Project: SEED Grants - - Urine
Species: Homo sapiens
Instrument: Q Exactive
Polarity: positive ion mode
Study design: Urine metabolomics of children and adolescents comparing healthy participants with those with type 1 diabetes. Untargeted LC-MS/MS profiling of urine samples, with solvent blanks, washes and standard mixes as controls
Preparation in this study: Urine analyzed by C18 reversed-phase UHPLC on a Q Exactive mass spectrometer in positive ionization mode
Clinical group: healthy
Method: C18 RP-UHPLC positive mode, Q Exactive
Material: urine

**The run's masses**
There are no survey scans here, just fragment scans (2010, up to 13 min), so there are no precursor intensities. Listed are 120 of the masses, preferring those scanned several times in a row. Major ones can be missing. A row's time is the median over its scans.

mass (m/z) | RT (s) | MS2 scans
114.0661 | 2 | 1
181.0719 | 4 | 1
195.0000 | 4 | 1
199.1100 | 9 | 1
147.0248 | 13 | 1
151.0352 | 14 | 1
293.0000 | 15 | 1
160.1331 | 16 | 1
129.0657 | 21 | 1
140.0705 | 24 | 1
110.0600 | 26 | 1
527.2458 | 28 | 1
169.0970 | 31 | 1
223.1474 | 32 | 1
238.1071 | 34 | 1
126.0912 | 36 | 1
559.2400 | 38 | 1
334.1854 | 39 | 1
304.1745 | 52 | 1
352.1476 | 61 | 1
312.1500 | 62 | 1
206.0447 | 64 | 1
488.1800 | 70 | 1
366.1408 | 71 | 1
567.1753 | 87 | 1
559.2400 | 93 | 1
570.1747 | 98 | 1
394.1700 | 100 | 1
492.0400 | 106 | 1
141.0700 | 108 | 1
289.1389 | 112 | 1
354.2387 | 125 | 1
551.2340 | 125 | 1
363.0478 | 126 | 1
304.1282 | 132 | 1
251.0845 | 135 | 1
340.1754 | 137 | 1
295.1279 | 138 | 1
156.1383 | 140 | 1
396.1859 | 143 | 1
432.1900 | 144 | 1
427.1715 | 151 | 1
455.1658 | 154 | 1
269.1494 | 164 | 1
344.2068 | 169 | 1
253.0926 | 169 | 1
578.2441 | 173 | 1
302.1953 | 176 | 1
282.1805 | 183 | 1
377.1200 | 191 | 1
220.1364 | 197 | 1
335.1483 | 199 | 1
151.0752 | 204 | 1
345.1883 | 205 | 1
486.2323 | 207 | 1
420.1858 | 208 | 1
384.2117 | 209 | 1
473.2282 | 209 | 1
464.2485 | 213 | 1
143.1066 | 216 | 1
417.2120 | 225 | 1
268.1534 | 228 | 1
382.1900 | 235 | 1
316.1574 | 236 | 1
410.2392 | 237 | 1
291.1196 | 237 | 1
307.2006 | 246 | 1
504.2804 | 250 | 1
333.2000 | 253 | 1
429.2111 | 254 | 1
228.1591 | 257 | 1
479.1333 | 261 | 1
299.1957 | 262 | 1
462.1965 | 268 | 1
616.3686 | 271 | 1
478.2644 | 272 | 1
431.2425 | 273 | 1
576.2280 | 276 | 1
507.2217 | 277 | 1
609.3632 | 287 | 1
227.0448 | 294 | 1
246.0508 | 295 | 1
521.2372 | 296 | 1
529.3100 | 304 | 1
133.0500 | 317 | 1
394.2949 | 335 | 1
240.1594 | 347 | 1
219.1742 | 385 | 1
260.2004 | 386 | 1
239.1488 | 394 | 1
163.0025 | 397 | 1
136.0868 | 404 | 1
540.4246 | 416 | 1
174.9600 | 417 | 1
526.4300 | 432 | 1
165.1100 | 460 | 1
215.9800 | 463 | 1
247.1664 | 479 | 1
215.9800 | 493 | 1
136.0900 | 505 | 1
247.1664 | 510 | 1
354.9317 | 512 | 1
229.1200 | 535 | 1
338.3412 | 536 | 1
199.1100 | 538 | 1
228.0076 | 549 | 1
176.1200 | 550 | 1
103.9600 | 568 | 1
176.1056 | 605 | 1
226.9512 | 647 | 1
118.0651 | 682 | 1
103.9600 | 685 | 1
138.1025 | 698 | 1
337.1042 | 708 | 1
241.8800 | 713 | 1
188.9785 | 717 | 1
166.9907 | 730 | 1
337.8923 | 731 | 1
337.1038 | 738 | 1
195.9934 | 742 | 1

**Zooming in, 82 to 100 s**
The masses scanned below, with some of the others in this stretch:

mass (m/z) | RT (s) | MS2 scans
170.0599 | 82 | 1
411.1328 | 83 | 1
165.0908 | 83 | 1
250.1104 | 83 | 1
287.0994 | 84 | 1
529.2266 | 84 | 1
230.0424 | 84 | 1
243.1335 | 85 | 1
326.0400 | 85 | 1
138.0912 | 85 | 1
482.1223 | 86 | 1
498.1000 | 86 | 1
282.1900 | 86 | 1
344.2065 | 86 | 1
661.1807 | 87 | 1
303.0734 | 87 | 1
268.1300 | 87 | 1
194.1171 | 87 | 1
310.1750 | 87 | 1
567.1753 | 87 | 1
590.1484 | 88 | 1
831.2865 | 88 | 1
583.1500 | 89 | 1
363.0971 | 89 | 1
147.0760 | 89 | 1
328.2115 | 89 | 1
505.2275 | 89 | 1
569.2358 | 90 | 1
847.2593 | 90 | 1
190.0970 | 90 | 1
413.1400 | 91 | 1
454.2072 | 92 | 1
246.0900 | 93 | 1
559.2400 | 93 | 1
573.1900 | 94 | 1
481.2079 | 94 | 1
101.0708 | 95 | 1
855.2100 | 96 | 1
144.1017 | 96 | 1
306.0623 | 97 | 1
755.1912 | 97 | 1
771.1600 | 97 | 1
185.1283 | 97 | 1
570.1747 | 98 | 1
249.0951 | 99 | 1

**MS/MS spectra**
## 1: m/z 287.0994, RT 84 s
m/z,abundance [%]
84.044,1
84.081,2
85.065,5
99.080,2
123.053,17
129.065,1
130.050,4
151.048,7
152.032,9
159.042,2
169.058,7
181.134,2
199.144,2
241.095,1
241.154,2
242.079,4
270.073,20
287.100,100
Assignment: [M+Na]+ of C13H16N2O4: Phenylacetylglutamine, NC(=O)CCC(NC(=O)Cc1ccccc1)C(=O)O. Likely class: Carboxylic acids and derivatives.
Peak assignments:
- 287.100: C13H16N2NaO4+ precursor
- 270.073: C13H13NNaO4+ (loss of NH3)
- 242.079: C12H13NNaO3+ (loss of CH3NO)
- 241.095: C12H14N2NaO2+ (loss of CH2O2)
- 169.058: C5H10N2NaO3+
- 159.042: C8H8NaO2+
- 152.032: C5H7NNaO3+
- 151.048: C5H8N2NaO2+
- 130.050: C5H8NO3+
- 129.065: C5H9N2O2+
- 123.053: C4H8N2NaO+
- 99.080: C6H11O+
- 85.065: C5H9O+
- 84.081: C5H10N+
- 84.044: C4H6NO+
Candidates for C13H16N2O4 [M+Na]+, with the chance of each:
- Phenylacetylglutamine, NC(=O)CCC(NC(=O)Cc1ccccc1)C(=O)O (92%)
- not listed (8%)

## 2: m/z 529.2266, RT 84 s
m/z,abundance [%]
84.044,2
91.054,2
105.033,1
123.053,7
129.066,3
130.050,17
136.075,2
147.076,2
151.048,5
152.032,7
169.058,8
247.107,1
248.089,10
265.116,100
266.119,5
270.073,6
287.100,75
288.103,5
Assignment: Appears at about the same time as scan 1, and together they fit one molecule, C13H16N2O4, as [M+Na]+ there and [2M+H]+ here. That would make the ion C26H33N4O8+.
Peak assignments:
- 130.050: C5H8NO3+

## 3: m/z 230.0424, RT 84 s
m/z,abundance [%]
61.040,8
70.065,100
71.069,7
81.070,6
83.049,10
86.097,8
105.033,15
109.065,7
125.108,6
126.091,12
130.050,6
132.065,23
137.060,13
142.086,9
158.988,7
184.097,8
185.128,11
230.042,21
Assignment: Ion formula probably C7H13KNO5+.
Peak assignments:
- 230.042: C7H13KNO5+ precursor
- 132.065: C5H10NO3+ (loss of C2H3KO2)
- 130.050: C5H8NO3+ (loss of C2H5KO2)
- 109.065: C7H9O+
- 105.033: C7H5O+
- 86.097: C5H12N+
- 83.049: C5H7O+
- 81.070: C6H9+
- 70.065: C4H8N+

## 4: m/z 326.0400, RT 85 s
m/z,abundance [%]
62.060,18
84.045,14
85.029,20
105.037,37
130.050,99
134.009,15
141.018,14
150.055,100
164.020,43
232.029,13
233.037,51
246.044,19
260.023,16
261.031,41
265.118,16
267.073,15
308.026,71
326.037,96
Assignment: Probably not a sample metabolite as such: calcium adduct ion, CaC15H14N2O2S+.

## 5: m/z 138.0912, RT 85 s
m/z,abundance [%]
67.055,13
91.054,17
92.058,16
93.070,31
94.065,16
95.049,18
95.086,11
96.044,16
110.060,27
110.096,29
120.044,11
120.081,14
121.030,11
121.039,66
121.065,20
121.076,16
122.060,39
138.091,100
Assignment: Composition C8H12NO+; not identified further.
Peak assignments:
- 138.091: C8H12NO+ precursor
- 122.060: C7H8NO+ (loss of CH4)
- 121.065: C8H9O+ (loss of NH3)
- 120.081: C8H10N+ (loss of H2O)
- 110.096: C7H12N+ (loss of CO)
- 110.060: C6H8NO+ (loss of C2H4)
- 96.044: C5H6NO+ (loss of C3H6)
- 95.086: C7H11+ (loss of HNCO)
- 95.049: C6H7O+ (loss of C2H5N)
- 94.065: C6H8N+ (loss of C2H4O)
- 93.070: C7H9+ (loss of CH3NO)
- 91.054: C7H7+ (loss of CH5NO)
- 67.055: C5H7+ (loss of C3H5NO)

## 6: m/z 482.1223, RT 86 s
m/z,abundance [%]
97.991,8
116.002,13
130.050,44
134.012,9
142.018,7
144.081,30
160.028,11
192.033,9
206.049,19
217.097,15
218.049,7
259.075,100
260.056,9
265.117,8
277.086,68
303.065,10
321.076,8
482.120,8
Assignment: Small ions: 144.081 C10H10N+, 130.050 C5H8NO3+.

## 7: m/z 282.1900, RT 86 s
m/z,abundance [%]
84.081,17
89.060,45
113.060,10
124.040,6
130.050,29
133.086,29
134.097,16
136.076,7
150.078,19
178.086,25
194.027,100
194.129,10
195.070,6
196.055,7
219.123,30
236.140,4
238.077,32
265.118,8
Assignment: Small ions: 134.097 C9H12N+, 89.060 C4H9O2+, 84.081 C5H10N+. Commonly read as 89.060 (polyethylene glycol unit), 84.081 (lysine or pipecolate immonium), though other structures fit.

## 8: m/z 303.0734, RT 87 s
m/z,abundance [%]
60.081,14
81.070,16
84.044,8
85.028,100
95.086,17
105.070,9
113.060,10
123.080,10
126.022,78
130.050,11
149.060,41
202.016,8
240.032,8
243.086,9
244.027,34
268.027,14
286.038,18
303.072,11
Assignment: Comes out with scan 1, and together they fit one molecule, C13H16N2O4, as [M+Na]+ there and [M+K]+ here. Without that clue: Small ions: 130.050 C5H8NO3+, 113.060 C6H9O2+, 105.070 C8H9+, 95.086 C7H11+, 85.028 C4H5O2+, 84.044 C4H6NO+, 81.070 C6H9+, 60.081 C3H10N+. Commonly read as 85.028 (the acylcarnitine marker), though other structures fit.

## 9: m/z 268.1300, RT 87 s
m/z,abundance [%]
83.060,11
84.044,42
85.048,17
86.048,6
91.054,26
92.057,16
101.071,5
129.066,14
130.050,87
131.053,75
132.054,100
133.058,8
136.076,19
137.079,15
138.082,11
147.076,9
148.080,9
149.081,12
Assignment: Small ions: 147.076 C5H11N2O3+, 136.076 C8H10NO+, 130.050 C5H8NO3+, 129.066 C5H9N2O2+, 101.071 C4H9N2O+, 91.054 C7H7+, 84.044 C4H6NO+, 83.060 C4H7N2+. Commonly read as 136.076 (tyrosine immonium), 91.054 (benzyl or tropylium), 84.044 (glutamate or glutamine fragment), though other structures fit.

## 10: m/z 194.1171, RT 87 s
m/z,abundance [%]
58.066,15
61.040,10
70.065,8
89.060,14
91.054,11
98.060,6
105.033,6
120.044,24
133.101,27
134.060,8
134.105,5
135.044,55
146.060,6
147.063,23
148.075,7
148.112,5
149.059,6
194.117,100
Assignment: Likely formula C11H15NO2 ([M+H]+, ion C11H16NO2+).
Peak assignments:
- 194.117: C11H16NO2+ precursor
- 149.059: C9H9O2+ (loss of C2H7N)
- 148.112: C10H14N+ (loss of CH2O2)
- 148.075: C9H10NO+ (loss of C2H6O)
- 146.060: C9H8NO+
- 135.044: C8H7O2+ (loss of C3H9N)
- 134.060: C8H8NO+ (loss of C3H8O)
- 133.101: C10H13+ (loss of CH3NO2)
- 120.044: C7H6NO+ (loss of C4H10O)
- 105.033: C7H5O+ (loss of C4H11NO)
- 98.060: C5H8NO+ (loss of C6H8O)
- 91.054: C7H7+
- 70.065: C4H8N+
- 58.066: C3H8N+

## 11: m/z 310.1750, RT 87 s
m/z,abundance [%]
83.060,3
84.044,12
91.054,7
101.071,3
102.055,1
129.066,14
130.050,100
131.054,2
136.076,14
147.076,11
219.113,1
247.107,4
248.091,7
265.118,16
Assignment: Ion formula probably C15H24N3O4+. Likely class: Carboxylic acids and derivatives.
Peak assignments:
- 265.118: C13H17N2O4+ (loss of C2H7N)
- 247.107: C13H15N2O3+
- 147.076: C5H11N2O3+
- 136.076: C8H10NO+
- 130.050: C5H8NO3+
- 129.066: C5H9N2O2+
- 91.054: C7H7+
- 84.044: C4H6NO+

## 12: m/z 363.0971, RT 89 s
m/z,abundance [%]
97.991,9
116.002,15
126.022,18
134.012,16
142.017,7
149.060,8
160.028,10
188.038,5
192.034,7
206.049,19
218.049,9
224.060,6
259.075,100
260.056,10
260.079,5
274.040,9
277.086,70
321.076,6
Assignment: Probably not a sample metabolite as such: calcium adduct ion, CaC14H19N4O5+.

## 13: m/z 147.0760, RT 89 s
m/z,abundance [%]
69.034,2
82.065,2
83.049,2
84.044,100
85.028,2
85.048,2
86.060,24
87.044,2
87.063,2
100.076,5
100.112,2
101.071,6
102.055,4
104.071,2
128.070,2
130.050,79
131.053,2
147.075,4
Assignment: [M+H]+ of C5H10N2O3, probably Glutamine, NC(=O)CCC(N)C(=O)O. Likely class: Carboxylic acids and derivatives.
Peak assignments:
- 147.075: C5H11N2O3+ precursor
- 130.050: C5H8NO3+ (loss of NH3)
- 101.071: C4H9N2O+ (loss of CH2O2)
- 86.060: C4H8NO+ (loss of CH3NO2)
- 84.044: C4H6NO+ (loss of CH5NO2)
Candidates for C5H10N2O3 [M+H]+, with the chance of each:
- Glutamine, NC(=O)CCC(N)C(=O)O (89%)
- not listed (11%)

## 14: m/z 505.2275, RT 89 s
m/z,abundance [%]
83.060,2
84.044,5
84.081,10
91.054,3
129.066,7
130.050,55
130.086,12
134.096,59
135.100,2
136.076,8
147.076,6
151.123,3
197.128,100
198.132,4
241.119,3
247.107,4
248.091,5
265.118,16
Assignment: Small ions: 147.076 C5H11N2O3+, 134.096 C9H12N+, 130.086 C6H12NO2+, 130.050 C5H8NO3+, 129.066 C5H9N2O2+, 84.081 C5H10N+, 84.044 C4H6NO+.

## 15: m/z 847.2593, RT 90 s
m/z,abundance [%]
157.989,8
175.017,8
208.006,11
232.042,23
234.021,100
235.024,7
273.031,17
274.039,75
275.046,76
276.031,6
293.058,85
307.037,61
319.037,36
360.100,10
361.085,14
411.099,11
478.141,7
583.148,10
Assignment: Tentatively N6-Threonylcarbamoyladenosine, CC(O)C(NC(=O)Nc1ncnc2c1ncn2C1OC(CO)C(O)C1O)C(=O)O (C15H20N6O8, [2M+Na]+). Another ion of the same compound would help confirm this.

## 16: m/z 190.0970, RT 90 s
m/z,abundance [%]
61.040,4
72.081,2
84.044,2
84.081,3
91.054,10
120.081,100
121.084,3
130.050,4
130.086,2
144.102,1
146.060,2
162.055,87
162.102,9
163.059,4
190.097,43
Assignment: Composition C10H12N3O+; not identified further.
Peak assignments:
- 190.097: C10H12N3O+ precursor
- 162.102: C9H12N3+ (loss of CO)
- 120.081: C8H10N+ (loss of C2H2N2O)
- 91.054: C7H7+ (loss of C3H5N3O)

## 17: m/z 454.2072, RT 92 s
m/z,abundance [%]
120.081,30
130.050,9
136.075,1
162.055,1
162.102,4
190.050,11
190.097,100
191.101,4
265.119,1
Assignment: Small ions: 130.050 C5H8NO3+, 120.081 C8H10N+. Commonly read as 120.081 (phenylalanine immonium), though other structures fit.

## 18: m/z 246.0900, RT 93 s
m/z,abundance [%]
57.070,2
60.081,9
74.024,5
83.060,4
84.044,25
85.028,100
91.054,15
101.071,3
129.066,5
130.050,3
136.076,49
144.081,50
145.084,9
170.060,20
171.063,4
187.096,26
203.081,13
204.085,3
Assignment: Small ions: 144.081 C10H10N+, 136.076 C8H10NO+, 91.054 C7H7+, 85.028 C4H5O2+, 84.044 C4H6NO+, 74.024 C2H4NO2+, 60.081 C3H10N+. Commonly read as 136.076 (tyrosine immonium), 85.028 (the acylcarnitine marker), 84.044 (glutamate or glutamine fragment), though other structures fit.

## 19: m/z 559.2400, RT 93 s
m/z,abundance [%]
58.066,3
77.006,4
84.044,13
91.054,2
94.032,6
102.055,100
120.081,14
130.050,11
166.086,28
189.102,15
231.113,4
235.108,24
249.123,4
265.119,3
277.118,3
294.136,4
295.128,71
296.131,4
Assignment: Small ions: 130.050 C5H8NO3+, 120.081 C8H10N+, 102.055 C4H8NO2+, 84.044 C4H6NO+.

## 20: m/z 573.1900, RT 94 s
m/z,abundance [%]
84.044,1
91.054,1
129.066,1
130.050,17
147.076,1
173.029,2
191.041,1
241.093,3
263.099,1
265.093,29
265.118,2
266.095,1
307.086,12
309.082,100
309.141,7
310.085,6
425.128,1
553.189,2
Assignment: Candidate ion formulas, none certain: C28H33N2O9S+, score 0.13. Small ions: 130.050 C5H8NO3+.

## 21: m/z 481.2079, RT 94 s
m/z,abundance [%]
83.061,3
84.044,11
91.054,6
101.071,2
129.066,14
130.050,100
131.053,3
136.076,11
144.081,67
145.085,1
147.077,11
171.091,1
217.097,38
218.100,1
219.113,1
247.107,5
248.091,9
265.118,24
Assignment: Candidate ion formulas, none certain: C25H29N4O6+, score 0.19. Small ions: 147.077 C5H11N2O3+, 144.081 C10H10N+, 136.076 C8H10NO+, 130.050 C5H8NO3+, 129.066 C5H9N2O2+, 91.054 C7H7+, 84.044 C4H6NO+.

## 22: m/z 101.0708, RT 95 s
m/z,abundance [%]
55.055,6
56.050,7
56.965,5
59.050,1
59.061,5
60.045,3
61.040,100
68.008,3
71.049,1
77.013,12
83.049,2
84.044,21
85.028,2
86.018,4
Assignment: Likely formula C4H8N2O ([M+H]+, ion C4H9N2O+).
Peak assignments:
- 84.044: C4H6NO+ (loss of NH3)
- 59.061: C2H7N2+ (loss of C2H2O)
- 56.050: C3H6N+ (loss of CH3NO)

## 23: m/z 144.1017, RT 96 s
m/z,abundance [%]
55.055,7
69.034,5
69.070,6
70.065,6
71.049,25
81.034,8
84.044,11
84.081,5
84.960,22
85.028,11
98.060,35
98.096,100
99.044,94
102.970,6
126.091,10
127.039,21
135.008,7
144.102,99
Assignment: Composition C7H14NO2+; not identified further.
Peak assignments:
- 144.102: C7H14NO2+ precursor
- 126.091: C7H12NO+ (loss of H2O)
- 99.044: C5H7O2+ (loss of C2H7N)
- 98.096: C6H12N+ (loss of CH2O2)
- 98.060: C5H8NO+ (loss of C2H6O)
- 85.028: C4H5O2+ (loss of C3H9N)
- 84.081: C5H10N+ (loss of C2H4O2)
- 84.044: C4H6NO+ (loss of C3H8O)
- 81.034: C5H5O+
- 71.049: C4H7O+ (loss of C3H7NO)
- 70.065: C4H8N+ (loss of C3H6O2)
- 69.070: C5H9+ (loss of C2H5NO2)
- 69.034: C4H5O+ (loss of C3H9NO)
- 55.055: C4H7+ (loss of C3H7NO2)

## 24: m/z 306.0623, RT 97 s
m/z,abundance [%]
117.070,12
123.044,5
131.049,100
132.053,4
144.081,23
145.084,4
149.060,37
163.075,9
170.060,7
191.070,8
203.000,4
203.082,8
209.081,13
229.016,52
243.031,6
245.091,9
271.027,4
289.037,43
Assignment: Ion formula probably C11H16NO7S+.
Peak assignments:
- 289.037: C11H13O7S+ (loss of NH3)
- 271.027: C11H11O6S+ (loss of H2O + NH3)
- 243.031: C10H11O5S+ (loss of CH5NO2)
- 229.016: C9H9O5S+ (loss of C2H7NO2)
- 209.081: C11H13O4+ (loss of H3NO3S)
- 203.000: C7H7O5S+
- 163.075: C10H11O2+
- 149.060: C9H9O2+
- 131.049: C9H7O+
- 123.044: C7H7O2+
- 117.070: C9H9+

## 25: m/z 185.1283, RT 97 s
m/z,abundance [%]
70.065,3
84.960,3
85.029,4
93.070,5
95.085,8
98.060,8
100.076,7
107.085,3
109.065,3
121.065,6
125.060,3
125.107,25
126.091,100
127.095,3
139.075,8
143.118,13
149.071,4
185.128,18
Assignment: Likely formula C9H16N2O2 ([M+H]+, ion C9H17N2O2+).
Peak assignments:
- 185.128: C9H17N2O2+ precursor
- 143.118: C7H15N2O+ (loss of C2H2O)
- 139.075: C8H11O2+ (loss of CH6N2)
- 126.091: C7H12NO+ (loss of C2H5NO)
- 125.107: C7H13N2+ (loss of C2H4O2)
- 121.065: C8H9O+
- 100.076: C5H10NO+ (loss of C4H7NO)
- 98.060: C5H8NO+ (loss of C4H9NO)
- 95.085: C7H11+ (loss of C2H6N2O2)
- 93.070: C7H9+ (loss of C2H8N2O2)
- 85.029: C4H5O2+
Candidates for C9H16N2O2 [M+H]+, with the chance of each:
- N-[3-(2-oxopyrrolidin-1-yl)propyl]acetamide, CC(=O)NCCCN1CCCC1=O (47%)
- not listed (53%)

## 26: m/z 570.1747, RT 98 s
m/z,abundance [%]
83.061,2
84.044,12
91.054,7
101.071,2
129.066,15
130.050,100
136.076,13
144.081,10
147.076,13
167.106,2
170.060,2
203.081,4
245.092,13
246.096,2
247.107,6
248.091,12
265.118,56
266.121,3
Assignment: Small ions: 147.076 C5H11N2O3+, 144.081 C10H10N+, 130.050 C5H8NO3+, 129.066 C5H9N2O2+, 91.054 C7H7+, 84.044 C4H6NO+.

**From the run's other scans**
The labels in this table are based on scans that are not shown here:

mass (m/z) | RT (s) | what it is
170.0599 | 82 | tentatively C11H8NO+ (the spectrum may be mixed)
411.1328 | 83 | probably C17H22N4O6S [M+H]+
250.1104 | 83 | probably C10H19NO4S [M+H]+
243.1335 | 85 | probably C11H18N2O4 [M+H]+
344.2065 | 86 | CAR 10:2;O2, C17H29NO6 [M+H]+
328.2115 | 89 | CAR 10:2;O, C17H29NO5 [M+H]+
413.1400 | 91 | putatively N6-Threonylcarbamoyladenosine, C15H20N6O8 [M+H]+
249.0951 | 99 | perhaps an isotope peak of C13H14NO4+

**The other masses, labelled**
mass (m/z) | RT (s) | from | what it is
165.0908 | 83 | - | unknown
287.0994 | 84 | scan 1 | Phenylacetylglutamine, C13H16N2O4 [M+Na]+
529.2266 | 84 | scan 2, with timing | probably [2M+H]+ of the molecule that gives 287.0994 (Phenylacetylglutamine)
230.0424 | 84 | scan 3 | tentatively C7H13KNO5+
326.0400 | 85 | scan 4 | probably a calcium adduct ion
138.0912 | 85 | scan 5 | C8H12NO+
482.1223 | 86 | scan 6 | unknown
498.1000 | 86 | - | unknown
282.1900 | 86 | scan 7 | unknown
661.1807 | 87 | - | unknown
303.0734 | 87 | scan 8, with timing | probably [M+K]+ of the molecule that gives 287.0994 (Phenylacetylglutamine)
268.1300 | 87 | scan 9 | unknown
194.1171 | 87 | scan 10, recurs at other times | probably C11H15NO2 [M+H]+ (perhaps background, or a peak's tail)
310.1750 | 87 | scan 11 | tentatively C15H24N3O4+
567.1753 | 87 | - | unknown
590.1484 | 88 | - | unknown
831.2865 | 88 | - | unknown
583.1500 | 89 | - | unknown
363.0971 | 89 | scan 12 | probably a calcium adduct ion
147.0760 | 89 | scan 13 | likely Glutamine, C5H10N2O3 [M+H]+
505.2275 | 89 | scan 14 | unknown
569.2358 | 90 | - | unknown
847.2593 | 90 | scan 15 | tentatively N6-Threonylcarbamoyladenosine, C15H20N6O8 [2M+Na]+
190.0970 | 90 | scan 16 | C10H12N3O+
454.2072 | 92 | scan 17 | unknown
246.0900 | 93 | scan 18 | unknown
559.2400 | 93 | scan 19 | unknown
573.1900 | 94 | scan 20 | unknown
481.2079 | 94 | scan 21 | unknown
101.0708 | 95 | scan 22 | probably C4H8N2O [M+H]+
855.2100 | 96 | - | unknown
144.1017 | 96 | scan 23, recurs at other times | C7H14NO2+ (perhaps background, or a peak's tail)
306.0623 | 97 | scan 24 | tentatively C11H16NO7S+
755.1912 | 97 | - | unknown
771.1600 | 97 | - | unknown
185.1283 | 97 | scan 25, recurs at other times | probably C9H16N2O2 [M+H]+ (perhaps background, or a peak's tail)
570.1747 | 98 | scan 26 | unknown

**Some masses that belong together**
- At 84 s, 3 masses probably come from one molecule, Phenylacetylglutamine (C13H16N2O4): 287.0994 [M+Na]+, 303.0734 [M+K]+ and 529.2266 [2M+H]+.